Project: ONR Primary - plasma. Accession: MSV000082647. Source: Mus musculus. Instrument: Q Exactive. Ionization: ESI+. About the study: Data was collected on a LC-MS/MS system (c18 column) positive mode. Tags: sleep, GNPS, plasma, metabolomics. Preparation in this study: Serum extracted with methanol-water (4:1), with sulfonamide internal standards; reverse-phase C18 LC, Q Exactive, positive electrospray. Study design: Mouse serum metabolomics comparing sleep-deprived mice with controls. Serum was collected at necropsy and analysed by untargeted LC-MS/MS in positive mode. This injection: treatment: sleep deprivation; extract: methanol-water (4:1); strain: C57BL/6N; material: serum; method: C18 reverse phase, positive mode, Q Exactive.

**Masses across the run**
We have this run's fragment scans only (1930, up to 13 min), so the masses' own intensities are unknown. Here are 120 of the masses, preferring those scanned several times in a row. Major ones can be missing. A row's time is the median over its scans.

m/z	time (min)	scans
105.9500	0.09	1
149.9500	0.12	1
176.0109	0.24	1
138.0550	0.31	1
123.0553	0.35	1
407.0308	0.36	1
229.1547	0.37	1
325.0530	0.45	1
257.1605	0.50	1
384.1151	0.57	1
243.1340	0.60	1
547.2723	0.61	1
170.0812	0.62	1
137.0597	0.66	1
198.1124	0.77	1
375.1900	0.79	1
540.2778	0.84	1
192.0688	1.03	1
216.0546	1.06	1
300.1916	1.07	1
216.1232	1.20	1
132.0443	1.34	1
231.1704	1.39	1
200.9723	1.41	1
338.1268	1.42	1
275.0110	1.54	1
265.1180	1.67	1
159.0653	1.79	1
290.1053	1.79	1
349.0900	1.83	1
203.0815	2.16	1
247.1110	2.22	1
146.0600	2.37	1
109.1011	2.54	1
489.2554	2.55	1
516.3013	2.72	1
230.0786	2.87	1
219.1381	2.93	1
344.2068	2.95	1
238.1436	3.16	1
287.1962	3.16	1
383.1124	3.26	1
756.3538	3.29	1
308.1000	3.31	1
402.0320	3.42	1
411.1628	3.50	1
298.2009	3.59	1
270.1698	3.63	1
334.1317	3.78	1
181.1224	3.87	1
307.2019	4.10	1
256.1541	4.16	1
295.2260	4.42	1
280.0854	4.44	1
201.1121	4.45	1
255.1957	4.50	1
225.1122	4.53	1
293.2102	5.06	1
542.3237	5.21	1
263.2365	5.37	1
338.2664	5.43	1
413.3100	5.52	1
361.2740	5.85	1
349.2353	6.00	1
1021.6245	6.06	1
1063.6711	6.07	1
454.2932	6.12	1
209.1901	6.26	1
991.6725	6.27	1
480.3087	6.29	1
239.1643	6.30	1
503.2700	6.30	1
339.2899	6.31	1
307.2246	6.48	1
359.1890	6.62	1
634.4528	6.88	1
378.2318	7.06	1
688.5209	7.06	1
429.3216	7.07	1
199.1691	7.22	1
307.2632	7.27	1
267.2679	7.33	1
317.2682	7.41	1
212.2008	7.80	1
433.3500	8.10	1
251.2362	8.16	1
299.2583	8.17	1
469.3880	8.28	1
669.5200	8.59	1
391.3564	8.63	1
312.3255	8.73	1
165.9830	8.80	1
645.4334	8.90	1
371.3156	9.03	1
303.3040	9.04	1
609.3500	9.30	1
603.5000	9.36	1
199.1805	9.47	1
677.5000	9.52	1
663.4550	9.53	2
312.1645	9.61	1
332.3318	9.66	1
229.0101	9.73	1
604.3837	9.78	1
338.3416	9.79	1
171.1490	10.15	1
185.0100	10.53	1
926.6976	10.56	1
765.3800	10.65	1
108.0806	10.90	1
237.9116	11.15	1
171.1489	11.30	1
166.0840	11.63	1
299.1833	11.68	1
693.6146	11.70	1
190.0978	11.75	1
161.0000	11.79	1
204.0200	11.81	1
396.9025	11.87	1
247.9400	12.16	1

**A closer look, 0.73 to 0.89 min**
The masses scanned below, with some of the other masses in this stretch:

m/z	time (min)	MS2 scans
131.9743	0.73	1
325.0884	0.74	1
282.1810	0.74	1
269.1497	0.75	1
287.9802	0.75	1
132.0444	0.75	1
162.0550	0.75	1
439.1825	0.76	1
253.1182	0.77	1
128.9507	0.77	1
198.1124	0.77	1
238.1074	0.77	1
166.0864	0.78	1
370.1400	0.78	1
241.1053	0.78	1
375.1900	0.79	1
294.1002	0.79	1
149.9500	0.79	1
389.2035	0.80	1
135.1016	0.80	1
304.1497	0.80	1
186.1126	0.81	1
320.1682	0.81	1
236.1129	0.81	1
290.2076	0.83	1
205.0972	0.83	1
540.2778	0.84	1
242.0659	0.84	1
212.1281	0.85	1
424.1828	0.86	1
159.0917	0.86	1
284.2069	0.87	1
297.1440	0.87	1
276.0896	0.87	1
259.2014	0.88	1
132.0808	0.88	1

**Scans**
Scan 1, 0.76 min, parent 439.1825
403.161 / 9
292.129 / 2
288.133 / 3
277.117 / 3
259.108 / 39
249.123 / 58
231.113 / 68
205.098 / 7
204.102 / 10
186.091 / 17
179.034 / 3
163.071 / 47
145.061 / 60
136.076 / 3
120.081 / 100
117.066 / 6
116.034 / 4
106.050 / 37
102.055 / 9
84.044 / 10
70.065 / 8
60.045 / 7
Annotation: C19H27N4O8+; most likely C19H26N4O8 as [M+H]+. No structure assigned.
Fragment ions: 60.045: C2H6NO+; 70.065: C4H8N+; 84.044: C4H6NO+; 102.055: C4H8NO2+; 106.050: C3H8NO3+; 117.066: C4H9N2O2+; 120.081: C8H10N+; 145.061: C5H9N2O3+; 163.071: C5H11N2O4+; 186.091: C12H12NO+; 204.102: C12H14NO2+; 205.098: C11H13N2O2+; 231.113: C13H15N2O2+; 249.123: C13H17N2O3+; 259.108: C14H15N2O3+; 403.161: C19H23N4O6+ loss of 2 H2O

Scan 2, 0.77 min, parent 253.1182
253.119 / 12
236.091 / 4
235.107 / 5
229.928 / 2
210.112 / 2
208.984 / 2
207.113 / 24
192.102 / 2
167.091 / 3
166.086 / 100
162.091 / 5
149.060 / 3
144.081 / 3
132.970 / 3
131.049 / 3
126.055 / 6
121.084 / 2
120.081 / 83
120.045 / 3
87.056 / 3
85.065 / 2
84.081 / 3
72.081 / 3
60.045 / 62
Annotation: [M+H]+ of C12H16N2O4. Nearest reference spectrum Ser-phe, NC(CO)C(=O)NC(Cc1ccccc1)C(=O)O; the fit is partial, so an isomer is as likely. Belongs to Organic acids and derivatives > Carboxylic acids and derivatives.
Fragment ions: 60.045: C2H6NO+; 72.081: C4H10N+; 84.081: C5H10N+; 87.056: C3H7N2O+; 120.081: C8H10N+; 131.049: C9H7O+; 144.081: C10H10N+; 149.060: C9H9O2+; 162.091: C10H12NO+ loss of C2H5NO3; 166.086: C9H12NO2+ loss of C3H5NO2; 207.113: C11H15N2O2+ loss of CH2O2; 235.107: C12H15N2O3+ loss of H2O; 253.119: C12H17N2O4+ precursor

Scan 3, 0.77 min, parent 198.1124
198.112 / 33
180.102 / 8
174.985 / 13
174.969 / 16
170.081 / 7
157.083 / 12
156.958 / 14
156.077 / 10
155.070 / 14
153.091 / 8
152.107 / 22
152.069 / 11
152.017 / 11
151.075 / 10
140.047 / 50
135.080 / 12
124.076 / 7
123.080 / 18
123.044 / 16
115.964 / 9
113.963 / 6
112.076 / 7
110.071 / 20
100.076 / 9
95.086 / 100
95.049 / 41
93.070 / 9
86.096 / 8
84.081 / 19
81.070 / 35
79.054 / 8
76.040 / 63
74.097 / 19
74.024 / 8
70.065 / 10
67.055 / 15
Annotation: Composition C10H16NO3+; not identified further. Likely class: Carboxylic acids and derivatives.
Fragment ions: 67.055: C5H7+; 70.065: C4H8N+; 74.024: C2H4NO2+; 74.097: C4H12N+; 76.040: C2H6NO2+; 79.054: C6H7+; 81.070: C6H9+; 84.081: C5H10N+; 86.096: C5H12N+; 93.070: C7H9+; 95.049: C6H7O+; 95.086: C7H11+; 100.076: C5H10NO+ loss of C5H6O2; 112.076: C6H10NO+ loss of C4H6O2; 123.044: C7H7O2+ loss of C3H9NO; 123.080: C8H11O+ loss of C2H5NO2; 124.076: C7H10NO+ loss of C3H6O2; 135.080: C9H11O+ loss of CH5NO2; 140.047: C7H8O3+•; 151.075: C9H11O2+ loss of CH5NO; 152.107: C9H14NO+ loss of CH2O2; 153.091: C9H13O2+ loss of CH3NO; 155.070: C8H11O3+ loss of C2H5N; 170.081: C8H12NO3+ loss of C2H4; 180.102: C10H14NO2+ loss of H2O; 198.112: C10H16NO3+ precursor

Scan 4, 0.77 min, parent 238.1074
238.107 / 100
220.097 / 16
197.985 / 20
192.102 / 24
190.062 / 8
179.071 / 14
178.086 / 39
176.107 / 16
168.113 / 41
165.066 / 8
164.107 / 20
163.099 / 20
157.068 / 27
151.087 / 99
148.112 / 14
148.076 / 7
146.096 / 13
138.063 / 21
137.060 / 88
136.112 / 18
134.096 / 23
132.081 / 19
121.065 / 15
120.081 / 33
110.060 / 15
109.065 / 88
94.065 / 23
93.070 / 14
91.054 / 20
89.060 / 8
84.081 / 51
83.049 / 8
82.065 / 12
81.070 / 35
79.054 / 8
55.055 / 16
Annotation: Composition C12H16NO4+; not identified further.
Fragment ions: 55.055: C4H7+; 79.054: C6H7+; 81.070: C6H9+; 82.065: C5H8N+; 83.049: C5H7O+; 84.081: C5H10N+; 89.060: C4H9O2+; 91.054: C7H7+; 93.070: C7H9+; 94.065: C6H8N+; 109.065: C7H9O+; 110.060: C6H8NO+; 120.081: C8H10N+; 121.065: C8H9O+; 132.081: C9H10N+; 134.096: C9H12N+; 136.112: C9H14N+; 137.060: C8H9O2+; 146.096: C10H12N+ loss of C2H4O4; 148.076: C9H10NO+ loss of C3H6O3; 148.112: C10H14N+ loss of C2H2O4; 163.099: C10H13NO+•; 164.107: C10H14NO+ loss of C2H2O3; 176.107: C11H14NO+ loss of CH2O3; 178.086: C10H12NO2+ loss of C2H4O2; 179.071: C10H11O3+ loss of C2H5NO; 192.102: C11H14NO2+ loss of CH2O2; 220.097: C12H14NO3+ loss of H2O; 238.107: C12H16NO4+ precursor

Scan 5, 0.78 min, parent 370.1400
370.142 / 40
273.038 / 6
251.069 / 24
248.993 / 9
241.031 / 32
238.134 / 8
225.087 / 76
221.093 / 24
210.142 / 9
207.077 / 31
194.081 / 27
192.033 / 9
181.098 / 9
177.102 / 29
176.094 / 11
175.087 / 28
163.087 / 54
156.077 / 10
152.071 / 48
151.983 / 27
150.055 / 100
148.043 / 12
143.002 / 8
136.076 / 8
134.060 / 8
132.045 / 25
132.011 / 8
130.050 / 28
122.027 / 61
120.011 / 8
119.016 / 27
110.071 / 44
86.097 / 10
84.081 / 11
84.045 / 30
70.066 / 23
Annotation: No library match. No confident formula. Low-mass fragments fit 152.071 C8H10NO2+, 136.076 C8H10NO+, 130.050 C5H8NO3+, 110.071 C5H8N3+, 86.097 C5H12N+, 84.081 C5H10N+, 84.045 C4H6NO+, 70.066 C4H8N+.

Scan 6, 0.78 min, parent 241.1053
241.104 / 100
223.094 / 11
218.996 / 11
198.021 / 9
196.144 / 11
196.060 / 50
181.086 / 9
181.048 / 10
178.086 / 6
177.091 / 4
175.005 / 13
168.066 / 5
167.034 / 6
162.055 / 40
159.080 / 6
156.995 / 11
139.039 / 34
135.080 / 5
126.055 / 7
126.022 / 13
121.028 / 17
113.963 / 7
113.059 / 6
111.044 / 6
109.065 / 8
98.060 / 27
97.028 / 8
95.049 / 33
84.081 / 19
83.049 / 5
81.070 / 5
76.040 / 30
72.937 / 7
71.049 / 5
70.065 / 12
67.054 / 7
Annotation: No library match. No confident formula. Losses from the precursor: H2O to 223.094. Low-mass fragments fit 168.066 C8H10NO3+, 139.039 C7H7O3+, 98.060 C5H8NO+, 97.028 C5H5O2+, 95.049 C6H7O+, 84.081 C5H10N+, 81.070 C6H9+, 76.040 C2H6NO2+, 71.049 C4H7O+, 70.065 C4H8N+, 67.054 C5H7+.

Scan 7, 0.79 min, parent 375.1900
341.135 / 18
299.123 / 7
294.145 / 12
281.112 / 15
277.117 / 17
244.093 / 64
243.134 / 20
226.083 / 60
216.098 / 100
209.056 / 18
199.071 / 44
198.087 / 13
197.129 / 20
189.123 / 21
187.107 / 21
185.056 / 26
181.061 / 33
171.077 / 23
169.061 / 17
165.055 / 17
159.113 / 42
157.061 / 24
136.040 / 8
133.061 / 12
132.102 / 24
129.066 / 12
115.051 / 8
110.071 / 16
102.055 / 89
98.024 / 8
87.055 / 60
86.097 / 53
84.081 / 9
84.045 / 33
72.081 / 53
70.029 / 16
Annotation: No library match. No confident formula. Low-mass fragments fit 171.077 C7H11N2O3+, 169.061 C7H9N2O3+, 159.113 C7H15N2O2+, 157.061 C6H9N2O3+, 132.102 C6H14NO2+, 129.066 C5H9N2O2+, 115.051 C4H7N2O2+, 110.071 C5H8N3+, 102.055 C4H8NO2+, 98.024 C4H4NO2+, 87.055 C3H7N2O+, 86.097 C5H12N+, 84.081 C5H10N+, 84.045 C4H6NO+, 72.081 C4H10N+, 70.029 C3H4NO+.

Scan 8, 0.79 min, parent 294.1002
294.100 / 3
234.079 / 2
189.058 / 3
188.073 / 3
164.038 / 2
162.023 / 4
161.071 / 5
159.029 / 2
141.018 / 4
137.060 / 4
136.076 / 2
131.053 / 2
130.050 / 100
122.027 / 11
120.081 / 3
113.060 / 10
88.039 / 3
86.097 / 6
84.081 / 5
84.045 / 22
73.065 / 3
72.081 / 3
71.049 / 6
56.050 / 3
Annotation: Tentative composition C11H20NO6S+. Likely class: Carboxylic acids and derivatives.
Fragment ions: 71.049: C4H7O+; 84.045: C4H6NO+; 84.081: C5H10N+; 86.097: C5H12N+; 113.060: C6H9O2+; 122.027: C3H8NO2S+; 130.050: C5H8NO3+; 137.060: C8H9O2+; 162.023: C5H8NO3S+; 294.100: C11H20NO6S+ precursor

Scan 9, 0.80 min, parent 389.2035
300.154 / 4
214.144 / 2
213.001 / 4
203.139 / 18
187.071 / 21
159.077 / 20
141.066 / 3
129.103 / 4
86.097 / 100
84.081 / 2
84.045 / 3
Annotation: C16H29N4O7+; most likely C16H28N4O7 as [M+H]+. No structure assigned.
Fragment ions: 86.097: C5H12N+; 159.077: C6H11N2O3+; 187.071: C7H11N2O4+; 203.139: C9H19N2O3+; 300.154: C13H22N3O5+ loss of C3H7NO2

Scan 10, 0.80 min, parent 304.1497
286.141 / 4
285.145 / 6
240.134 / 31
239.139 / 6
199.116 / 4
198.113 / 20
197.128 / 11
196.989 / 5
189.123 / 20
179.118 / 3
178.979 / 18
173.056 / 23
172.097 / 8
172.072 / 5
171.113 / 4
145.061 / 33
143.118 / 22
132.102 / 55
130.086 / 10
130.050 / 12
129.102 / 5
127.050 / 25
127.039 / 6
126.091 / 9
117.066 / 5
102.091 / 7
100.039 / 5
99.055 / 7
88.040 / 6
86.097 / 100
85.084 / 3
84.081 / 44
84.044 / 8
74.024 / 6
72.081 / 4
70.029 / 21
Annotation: C12H22N3O6+; most likely C12H21N3O6 as [M+H]+. No structure assigned.
Fragment ions: 70.029: C3H4NO+; 72.081: C4H10N+; 74.024: C2H4NO2+; 84.044: C4H6NO+; 84.081: C5H10N+; 86.097: C5H12N+; 88.040: C3H6NO2+; 99.055: C4H7N2O+; 100.039: C4H6NO2+; 102.091: C5H12NO+; 117.066: C4H9N2O2+; 126.091: C7H12NO+; 127.039: C6H7O3+; 127.050: C5H7N2O2+; 129.102: C6H13N2O+; 130.050: C5H8NO3+; 130.086: C6H12NO2+; 132.102: C6H14NO2+; 143.118: C7H15N2O+; 145.061: C5H9N2O3+; 171.113: C8H15N2O2+; 172.072: C6H10N3O3+; 172.097: C8H14NO3+; 173.056: C6H9N2O4+; 189.123: C8H17N2O3+; 197.128: C10H17N2O2+; 198.113: C10H16NO3+; 240.134: C11H18N3O3+ loss of CH2O2 + H2O; 286.141: C12H20N3O5+ loss of H2O

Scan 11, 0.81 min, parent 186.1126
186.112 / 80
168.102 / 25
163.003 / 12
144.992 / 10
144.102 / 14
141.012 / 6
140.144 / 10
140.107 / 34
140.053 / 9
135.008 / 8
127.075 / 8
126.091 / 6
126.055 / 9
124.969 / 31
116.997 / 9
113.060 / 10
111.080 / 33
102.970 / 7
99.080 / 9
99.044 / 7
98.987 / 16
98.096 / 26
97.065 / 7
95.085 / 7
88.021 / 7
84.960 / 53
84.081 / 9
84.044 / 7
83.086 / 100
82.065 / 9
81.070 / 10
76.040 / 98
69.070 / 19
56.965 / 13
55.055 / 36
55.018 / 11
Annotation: C9H16NO3+; most likely C9H15NO3 as [M+H]+. No structure assigned. Likely class: Carboxylic acids and derivatives.
Fragment ions: 55.018: C3H3O+; 55.055: C4H7+; 69.070: C5H9+; 76.040: C2H6NO2+; 81.070: C6H9+; 82.065: C5H8N+; 83.086: C6H11+; 84.044: C4H6NO+; 84.081: C5H10N+; 95.085: C7H11+ loss of C2H5NO3; 97.065: C6H9O+ loss of C3H7NO2; 98.096: C6H12N+ loss of C3H4O3; 99.044: C5H7O2+ loss of C4H9NO; 99.080: C6H11O+ loss of C3H5NO2; 111.080: C7H11O+ loss of C2H5NO2; 113.060: C6H9O2+ loss of C3H7NO; 126.055: C6H8NO2+ loss of C3H8O; 126.091: C7H12NO+ loss of C2H4O2; 127.075: C7H11O2+ loss of C2H5NO; 140.107: C8H14NO+ loss of CH2O2; 144.102: C7H14NO2+ loss of C2H2O; 168.102: C9H14NO2+ loss of H2O; 186.112: C9H16NO3+ precursor

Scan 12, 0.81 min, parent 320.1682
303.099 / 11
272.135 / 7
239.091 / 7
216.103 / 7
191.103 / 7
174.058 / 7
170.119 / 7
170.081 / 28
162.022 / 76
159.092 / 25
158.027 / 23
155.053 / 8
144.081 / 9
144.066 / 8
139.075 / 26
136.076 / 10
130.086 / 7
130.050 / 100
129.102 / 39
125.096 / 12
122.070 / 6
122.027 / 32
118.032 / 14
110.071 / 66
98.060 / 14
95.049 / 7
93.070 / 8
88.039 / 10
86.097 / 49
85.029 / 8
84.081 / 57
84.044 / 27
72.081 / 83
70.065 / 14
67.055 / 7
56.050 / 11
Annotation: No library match. No confident formula. Low-mass fragments fit 144.081 C10H10N+, 136.076 C8H10NO+, 130.086 C6H12NO2+, 125.096 C8H13O+, 110.071 C5H8N3+, 98.060 C5H8NO+, 95.049 C6H7O+, 93.070 C7H9+, 88.039 C3H6NO2+, 86.097 C5H12N+, 85.029 C4H5O2+, 84.081 C5H10N+, 84.044 C4H6NO+, 72.081 C4H10N+, 70.065 C4H8N+, 67.055 C5H7+, 56.050 C3H6N+.

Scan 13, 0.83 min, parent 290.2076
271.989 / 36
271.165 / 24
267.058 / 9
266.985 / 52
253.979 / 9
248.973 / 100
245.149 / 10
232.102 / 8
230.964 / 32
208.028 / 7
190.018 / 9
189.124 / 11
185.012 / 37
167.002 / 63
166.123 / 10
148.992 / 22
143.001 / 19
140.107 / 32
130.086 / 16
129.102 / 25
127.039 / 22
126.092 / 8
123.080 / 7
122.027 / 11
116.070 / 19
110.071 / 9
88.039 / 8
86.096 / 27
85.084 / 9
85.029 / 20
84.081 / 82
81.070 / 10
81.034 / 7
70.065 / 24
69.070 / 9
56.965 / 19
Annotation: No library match. No confident formula. Low-mass fragments fit 166.123 C10H16NO+, 140.107 C8H14NO+, 130.086 C6H12NO2+, 129.102 C6H13N2O+, 126.092 C7H12NO+, 123.080 C8H11O+, 116.070 C5H10NO2+, 88.039 C3H6NO2+, 86.096 C5H12N+, 85.029 C4H5O2+, 84.081 C5H10N+, 81.070 C6H9+, 81.034 C5H5O+, 70.065 C4H8N+, 69.070 C5H9+.

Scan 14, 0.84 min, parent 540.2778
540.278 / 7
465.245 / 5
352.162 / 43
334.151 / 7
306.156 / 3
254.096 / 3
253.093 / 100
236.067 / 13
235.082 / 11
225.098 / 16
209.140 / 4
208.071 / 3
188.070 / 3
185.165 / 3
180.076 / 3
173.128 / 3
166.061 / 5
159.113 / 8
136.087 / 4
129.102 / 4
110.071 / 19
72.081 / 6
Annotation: C23H38N7O8+; most likely C23H37N7O8 as [M+H]+. No structure assigned.
Fragment ions: 72.081: C4H10N+; 110.071: C5H8N3+; 159.113: C7H15N2O2+; 166.061: C7H8N3O2+; 225.098: C9H13N4O3+; 236.067: C10H10N3O4+; 352.162: C15H22N5O5+; 465.245: C21H33N6O6+ loss of C2H5NO2; 540.278: C23H38N7O8+ precursor

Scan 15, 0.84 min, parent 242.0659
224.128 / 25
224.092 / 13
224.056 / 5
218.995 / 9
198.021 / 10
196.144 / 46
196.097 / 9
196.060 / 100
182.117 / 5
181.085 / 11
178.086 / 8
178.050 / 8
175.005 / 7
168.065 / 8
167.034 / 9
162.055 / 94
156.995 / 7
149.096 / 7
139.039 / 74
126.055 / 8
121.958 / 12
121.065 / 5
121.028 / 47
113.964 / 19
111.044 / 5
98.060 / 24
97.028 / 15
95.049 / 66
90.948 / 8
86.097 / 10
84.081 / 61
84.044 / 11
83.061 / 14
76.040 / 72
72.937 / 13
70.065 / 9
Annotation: C10H12NO6+; most likely C10H11NO6 as [M+H]+. No structure assigned. Likely class: Carboxylic acids and derivatives.
Fragment ions: 70.065: C4H8N+; 76.040: C2H6NO2+; 84.044: C4H6NO+; 95.049: C6H7O+; 97.028: C5H5O2+; 98.060: C5H8NO+; 111.044: C6H7O2+; 121.028: C7H5O2+; 121.065: C8H9O+; 126.055: C6H8NO2+; 139.039: C7H7O3+; 162.055: C9H8NO2+ loss of CH4O4; 167.034: C8H7O4+ loss of C2H5NO2; 168.065: C8H10NO3+ loss of C2H2O3; 178.050: C9H8NO3+ loss of CH2O2 + H2O; 196.060: C9H10NO4+ loss of CH2O2; 224.056: C10H10NO5+ loss of H2O

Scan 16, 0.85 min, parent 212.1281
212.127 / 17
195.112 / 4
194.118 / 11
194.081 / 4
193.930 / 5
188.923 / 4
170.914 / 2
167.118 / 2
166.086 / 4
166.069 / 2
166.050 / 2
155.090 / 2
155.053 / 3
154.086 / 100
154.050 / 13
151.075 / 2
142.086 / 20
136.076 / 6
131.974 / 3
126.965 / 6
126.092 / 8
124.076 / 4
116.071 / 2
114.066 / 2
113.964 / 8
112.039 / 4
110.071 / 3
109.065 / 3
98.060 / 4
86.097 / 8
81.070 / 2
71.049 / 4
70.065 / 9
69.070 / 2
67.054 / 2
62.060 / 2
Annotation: Composition C11H18NO3+; not identified further.
Fragment ions: 70.065: C4H8N+; 86.097: C5H12N+; 126.092: C7H12NO+ loss of C4H6O2; 136.076: C8H10NO+ loss of C3H8O2; 142.086: C7H12NO2+ loss of C4H6O; 154.050: C7H8NO3+ loss of C4H10; 154.086: C8H12NO2+ loss of C3H6O; 194.118: C11H16NO2+ loss of H2O; 212.127: C11H18NO3+ precursor

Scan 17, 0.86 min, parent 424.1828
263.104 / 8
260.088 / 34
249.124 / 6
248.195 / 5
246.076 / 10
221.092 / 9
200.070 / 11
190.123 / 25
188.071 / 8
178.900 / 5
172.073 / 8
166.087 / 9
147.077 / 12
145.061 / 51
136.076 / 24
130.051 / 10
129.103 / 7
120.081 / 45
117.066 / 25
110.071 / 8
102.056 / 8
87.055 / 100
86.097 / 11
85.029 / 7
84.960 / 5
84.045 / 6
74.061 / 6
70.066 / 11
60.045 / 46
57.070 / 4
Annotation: Tentative composition C18H26N5O7+.
Fragment ions: 60.045: C2H6NO+; 70.066: C4H8N+; 74.061: C3H8NO+; 84.045: C4H6NO+; 85.029: C4H5O2+; 86.097: C5H12N+; 87.055: C3H7N2O+; 102.056: C4H8NO2+; 110.071: C5H8N3+; 117.066: C4H9N2O2+; 120.081: C8H10N+; 129.103: C6H13N2O+; 130.051: C5H8NO3+; 136.076: C8H10NO+; 145.061: C5H9N2O3+; 147.077: C5H11N2O3+; 166.087: C9H12NO2+; 172.073: C6H10N3O3+; 188.071: C11H10NO2+; 190.123: C12H16NO+; 200.070: C12H10NO2+; 221.092: C11H13N2O3+; 246.076: C13H12NO4+; 249.124: C13H17N2O3+; 260.088: C9H14N3O6+; 263.104: C13H15N2O4+
Candidates for C18H25N5O7 [M+H]+, with the chance of each: NCC(=O)NC(CO)C(=O)NC(CC(N)=O)C(=O)NC(Cc1ccccc1)C(=O)O (in silico): 0.05; NCC(=O)NCC(=O)NC(Cc1ccccc1)C(=O)NCC(=O)NCOCC(=O)O: 0.04; NC(Cc1ccccc1)C(=O)NCC(=O)NCC(=O)NCC(=O)NC(CO)C(=O)O: 0.03; other: 0.88

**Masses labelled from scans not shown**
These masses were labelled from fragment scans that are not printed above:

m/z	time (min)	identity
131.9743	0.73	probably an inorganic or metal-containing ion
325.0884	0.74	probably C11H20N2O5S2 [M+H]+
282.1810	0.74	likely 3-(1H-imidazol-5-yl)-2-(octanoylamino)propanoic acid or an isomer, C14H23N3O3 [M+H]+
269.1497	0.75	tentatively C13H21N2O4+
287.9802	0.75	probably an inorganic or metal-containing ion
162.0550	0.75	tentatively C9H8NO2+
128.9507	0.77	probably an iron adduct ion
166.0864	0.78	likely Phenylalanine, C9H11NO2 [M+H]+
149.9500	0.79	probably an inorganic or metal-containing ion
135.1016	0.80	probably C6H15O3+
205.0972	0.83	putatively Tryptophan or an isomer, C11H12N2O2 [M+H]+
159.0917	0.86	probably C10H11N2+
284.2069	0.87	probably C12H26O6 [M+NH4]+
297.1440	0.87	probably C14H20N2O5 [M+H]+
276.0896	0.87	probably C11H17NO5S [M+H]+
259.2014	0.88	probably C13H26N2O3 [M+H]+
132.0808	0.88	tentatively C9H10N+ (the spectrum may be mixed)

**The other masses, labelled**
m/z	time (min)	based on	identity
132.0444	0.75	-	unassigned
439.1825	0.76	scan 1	probably C19H26N4O8 [M+H]+
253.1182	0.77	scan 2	tentatively Ser-phe or an isomer, C12H16N2O4 [M+H]+
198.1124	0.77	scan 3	C10H16NO3+
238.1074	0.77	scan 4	C12H16NO4+
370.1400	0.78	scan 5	unassigned
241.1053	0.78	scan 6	unassigned
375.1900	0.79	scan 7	unassigned
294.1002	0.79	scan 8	tentatively C11H20NO6S+
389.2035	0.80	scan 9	probably C16H28N4O7 [M+H]+
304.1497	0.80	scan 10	probably C12H21N3O6 [M+H]+
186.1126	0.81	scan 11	probably C9H15NO3 [M+H]+
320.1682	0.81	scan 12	unassigned
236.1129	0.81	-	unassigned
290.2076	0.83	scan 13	unassigned
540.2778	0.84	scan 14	probably C23H37N7O8 [M+H]+
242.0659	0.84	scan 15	probably C10H11NO6 [M+H]+
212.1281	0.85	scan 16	C11H18NO3+
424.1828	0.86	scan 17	tentatively C18H26N5O7+